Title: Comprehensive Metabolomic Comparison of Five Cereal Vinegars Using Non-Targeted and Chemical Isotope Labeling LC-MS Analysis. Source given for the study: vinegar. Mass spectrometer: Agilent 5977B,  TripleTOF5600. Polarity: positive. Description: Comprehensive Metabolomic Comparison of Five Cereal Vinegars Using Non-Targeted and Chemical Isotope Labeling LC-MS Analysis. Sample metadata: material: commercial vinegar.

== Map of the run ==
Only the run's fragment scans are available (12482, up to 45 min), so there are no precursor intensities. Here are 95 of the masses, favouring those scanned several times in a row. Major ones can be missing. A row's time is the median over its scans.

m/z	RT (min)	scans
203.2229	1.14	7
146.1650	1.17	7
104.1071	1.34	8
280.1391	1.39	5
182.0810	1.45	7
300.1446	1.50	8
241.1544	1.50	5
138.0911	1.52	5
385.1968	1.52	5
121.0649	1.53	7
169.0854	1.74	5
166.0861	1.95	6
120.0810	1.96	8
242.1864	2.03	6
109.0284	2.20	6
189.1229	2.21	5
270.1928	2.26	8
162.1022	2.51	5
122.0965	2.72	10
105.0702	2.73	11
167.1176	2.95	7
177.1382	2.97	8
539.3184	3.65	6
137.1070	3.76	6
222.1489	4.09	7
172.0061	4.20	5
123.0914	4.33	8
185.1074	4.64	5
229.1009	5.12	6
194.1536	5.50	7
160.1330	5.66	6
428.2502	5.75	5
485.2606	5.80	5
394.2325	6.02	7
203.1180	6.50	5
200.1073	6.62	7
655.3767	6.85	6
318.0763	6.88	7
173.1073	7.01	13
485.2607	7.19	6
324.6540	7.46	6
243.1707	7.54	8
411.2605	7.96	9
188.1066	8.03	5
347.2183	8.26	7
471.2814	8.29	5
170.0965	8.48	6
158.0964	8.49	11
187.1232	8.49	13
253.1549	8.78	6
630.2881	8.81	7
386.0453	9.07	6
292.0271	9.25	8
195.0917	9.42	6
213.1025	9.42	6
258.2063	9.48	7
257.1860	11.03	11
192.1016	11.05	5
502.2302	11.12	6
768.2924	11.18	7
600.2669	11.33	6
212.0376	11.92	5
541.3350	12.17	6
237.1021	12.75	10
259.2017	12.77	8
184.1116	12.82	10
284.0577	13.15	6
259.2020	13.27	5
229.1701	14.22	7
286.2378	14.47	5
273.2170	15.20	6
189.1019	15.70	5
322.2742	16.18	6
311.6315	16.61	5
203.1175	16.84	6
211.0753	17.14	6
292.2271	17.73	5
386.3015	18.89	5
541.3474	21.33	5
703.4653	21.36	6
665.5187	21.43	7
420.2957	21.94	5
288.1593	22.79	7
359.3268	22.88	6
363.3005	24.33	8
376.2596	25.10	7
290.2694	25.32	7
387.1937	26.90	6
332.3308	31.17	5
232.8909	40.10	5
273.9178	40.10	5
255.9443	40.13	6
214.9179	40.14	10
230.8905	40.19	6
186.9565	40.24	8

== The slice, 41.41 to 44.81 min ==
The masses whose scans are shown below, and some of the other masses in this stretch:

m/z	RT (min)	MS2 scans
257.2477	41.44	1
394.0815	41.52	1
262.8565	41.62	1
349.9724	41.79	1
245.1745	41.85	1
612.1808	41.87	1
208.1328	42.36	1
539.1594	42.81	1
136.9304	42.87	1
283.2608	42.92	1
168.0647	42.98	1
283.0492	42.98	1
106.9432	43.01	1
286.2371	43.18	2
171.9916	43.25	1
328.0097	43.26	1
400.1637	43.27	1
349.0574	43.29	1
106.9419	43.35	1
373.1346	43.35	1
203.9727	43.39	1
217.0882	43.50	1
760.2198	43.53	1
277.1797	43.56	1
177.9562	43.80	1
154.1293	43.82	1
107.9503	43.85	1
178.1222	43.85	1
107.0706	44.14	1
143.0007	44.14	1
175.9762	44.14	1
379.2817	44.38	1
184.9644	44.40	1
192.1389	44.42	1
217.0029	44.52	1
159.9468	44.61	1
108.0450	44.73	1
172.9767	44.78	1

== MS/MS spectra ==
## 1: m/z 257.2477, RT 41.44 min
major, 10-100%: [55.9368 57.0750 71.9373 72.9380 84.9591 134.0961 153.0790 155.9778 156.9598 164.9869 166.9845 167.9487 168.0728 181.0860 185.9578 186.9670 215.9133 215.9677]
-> Ion formula probably C16H33O2+. Some main peaks are unassigned, so the spectrum may be mixed.

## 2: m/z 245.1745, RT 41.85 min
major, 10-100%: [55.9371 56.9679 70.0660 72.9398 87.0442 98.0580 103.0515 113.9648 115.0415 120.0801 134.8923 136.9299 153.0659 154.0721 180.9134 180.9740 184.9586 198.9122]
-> By mass alone: 87.0442 C4H7O2+, 70.0660 C4H8N+. Commonly read as 70.0660 (proline immonium), though other structures fit. No confident formula. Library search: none.

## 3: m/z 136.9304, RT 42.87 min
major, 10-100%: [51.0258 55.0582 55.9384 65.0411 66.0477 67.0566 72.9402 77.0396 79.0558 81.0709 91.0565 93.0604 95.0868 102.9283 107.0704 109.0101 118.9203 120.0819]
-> Neutral losses: H2O to 118.9203. No confident formula. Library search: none.

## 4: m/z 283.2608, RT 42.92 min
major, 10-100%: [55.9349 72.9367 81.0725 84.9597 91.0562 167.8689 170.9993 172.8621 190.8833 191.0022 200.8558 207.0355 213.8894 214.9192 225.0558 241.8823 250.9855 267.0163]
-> No confident formula. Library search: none.

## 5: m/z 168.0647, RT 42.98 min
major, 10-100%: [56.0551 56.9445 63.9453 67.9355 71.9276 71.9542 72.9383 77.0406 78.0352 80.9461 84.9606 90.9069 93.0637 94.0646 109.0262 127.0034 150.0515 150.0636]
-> Likely formula C8H9NO3 ([M+H]+, ion C8H10NO3+). Some main peaks are unassigned, so the spectrum may be mixed.

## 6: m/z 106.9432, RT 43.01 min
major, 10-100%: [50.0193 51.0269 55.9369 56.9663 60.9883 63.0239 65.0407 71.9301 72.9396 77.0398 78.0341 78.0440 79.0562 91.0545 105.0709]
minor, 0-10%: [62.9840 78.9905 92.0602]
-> No confident formula. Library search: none.

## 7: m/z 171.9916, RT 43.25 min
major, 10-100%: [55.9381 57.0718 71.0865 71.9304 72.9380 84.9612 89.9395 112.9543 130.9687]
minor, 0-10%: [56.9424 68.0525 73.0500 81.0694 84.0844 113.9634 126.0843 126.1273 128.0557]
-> Reads as inorganic or metal-containing ion. Confidence 0.80.

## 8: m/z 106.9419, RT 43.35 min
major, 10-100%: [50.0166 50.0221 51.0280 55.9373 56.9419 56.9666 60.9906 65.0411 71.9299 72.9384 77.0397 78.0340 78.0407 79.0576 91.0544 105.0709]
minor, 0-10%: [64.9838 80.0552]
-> No confident formula. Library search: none.

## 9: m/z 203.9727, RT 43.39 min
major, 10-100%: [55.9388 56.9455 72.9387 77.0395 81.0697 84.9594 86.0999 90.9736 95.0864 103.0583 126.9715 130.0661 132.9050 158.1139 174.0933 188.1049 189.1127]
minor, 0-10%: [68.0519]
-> No confident formula. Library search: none.

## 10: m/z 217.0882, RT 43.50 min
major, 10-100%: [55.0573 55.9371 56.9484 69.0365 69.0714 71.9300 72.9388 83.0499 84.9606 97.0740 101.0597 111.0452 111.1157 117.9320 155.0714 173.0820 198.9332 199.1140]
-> By mass alone: 111.0452 C6H7O2+, 83.0499 C5H7O+. No confident formula. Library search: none.

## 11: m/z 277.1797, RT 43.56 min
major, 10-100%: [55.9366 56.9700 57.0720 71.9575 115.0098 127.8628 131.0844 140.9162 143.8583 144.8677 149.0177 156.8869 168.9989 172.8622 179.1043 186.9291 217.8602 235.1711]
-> Ion formula probably C17H25O3+. Some main peaks are unassigned, so the spectrum may be mixed.

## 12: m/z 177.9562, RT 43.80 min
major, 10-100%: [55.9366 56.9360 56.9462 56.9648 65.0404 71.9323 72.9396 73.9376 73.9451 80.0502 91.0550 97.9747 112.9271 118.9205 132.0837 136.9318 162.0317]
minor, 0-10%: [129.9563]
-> No confident formula. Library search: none.

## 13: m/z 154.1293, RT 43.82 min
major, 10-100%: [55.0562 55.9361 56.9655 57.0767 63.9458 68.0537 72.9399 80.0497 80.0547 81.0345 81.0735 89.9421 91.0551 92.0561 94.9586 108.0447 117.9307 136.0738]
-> No confident formula. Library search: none.

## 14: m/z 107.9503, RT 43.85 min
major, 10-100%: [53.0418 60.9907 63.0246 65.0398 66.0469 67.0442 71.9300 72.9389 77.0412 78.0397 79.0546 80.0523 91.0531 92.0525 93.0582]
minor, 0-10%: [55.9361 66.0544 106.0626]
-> Neutral losses: 2 H2O to 71.9300. No confident formula. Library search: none.

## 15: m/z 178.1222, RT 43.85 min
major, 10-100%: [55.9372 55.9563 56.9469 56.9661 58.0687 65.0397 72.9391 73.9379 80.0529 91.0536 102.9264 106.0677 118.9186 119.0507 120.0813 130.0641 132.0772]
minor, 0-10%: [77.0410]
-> Ion formula probably C11H16NO+. Some main peaks are unassigned, so the spectrum may be mixed.

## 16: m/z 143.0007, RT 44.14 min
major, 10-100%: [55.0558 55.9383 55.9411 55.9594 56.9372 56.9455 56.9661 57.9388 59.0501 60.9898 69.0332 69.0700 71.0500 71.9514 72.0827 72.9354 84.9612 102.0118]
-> No confident formula. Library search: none.

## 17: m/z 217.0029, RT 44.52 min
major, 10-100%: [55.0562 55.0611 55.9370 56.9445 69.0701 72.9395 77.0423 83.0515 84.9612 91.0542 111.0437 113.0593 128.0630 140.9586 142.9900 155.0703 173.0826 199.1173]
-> Neutral losses: C5H8O4 to 84.9612. No confident formula. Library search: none.

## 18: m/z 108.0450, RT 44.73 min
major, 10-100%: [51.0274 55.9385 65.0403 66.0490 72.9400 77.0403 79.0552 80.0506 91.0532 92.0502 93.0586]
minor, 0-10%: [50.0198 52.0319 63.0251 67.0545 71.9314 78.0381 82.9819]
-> Ion formula probably C6H6NO+. This spectrum alone may not be enough to confirm it. Some main peaks are unassigned, so the spectrum may be mixed.

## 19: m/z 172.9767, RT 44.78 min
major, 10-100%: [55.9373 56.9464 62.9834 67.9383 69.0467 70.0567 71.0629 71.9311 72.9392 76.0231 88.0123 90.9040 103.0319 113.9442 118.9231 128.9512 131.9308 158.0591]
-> No confident formula. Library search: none.

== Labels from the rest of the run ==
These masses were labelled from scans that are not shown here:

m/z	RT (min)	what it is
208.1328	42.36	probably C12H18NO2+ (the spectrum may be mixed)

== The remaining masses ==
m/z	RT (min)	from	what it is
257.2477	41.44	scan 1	tentatively C16H33O2+ (the spectrum may be mixed)
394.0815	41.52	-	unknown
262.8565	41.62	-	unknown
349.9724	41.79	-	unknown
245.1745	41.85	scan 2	unknown
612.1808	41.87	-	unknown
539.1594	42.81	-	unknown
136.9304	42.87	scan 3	unknown
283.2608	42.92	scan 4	unknown
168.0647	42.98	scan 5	probably C8H9NO3 [M+H]+ (the spectrum may be mixed)
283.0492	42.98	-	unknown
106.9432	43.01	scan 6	unknown
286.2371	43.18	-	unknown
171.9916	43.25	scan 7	probably an inorganic or metal-containing ion
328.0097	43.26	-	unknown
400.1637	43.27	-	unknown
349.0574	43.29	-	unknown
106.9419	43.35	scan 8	unknown
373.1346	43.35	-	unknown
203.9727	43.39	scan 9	unknown
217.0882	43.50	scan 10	unknown
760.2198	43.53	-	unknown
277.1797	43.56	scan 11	tentatively C17H25O3+ (the spectrum may be mixed)
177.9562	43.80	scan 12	unknown
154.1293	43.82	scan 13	unknown
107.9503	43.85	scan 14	unknown
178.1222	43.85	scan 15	tentatively C11H16NO+ (the spectrum may be mixed)
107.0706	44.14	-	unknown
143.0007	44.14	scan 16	unknown
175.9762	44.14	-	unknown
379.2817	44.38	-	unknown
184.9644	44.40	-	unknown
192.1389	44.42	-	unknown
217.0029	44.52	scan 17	unknown
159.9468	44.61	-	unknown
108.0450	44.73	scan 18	tentatively C6H6NO+ (the spectrum may be mixed)
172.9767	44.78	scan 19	unknown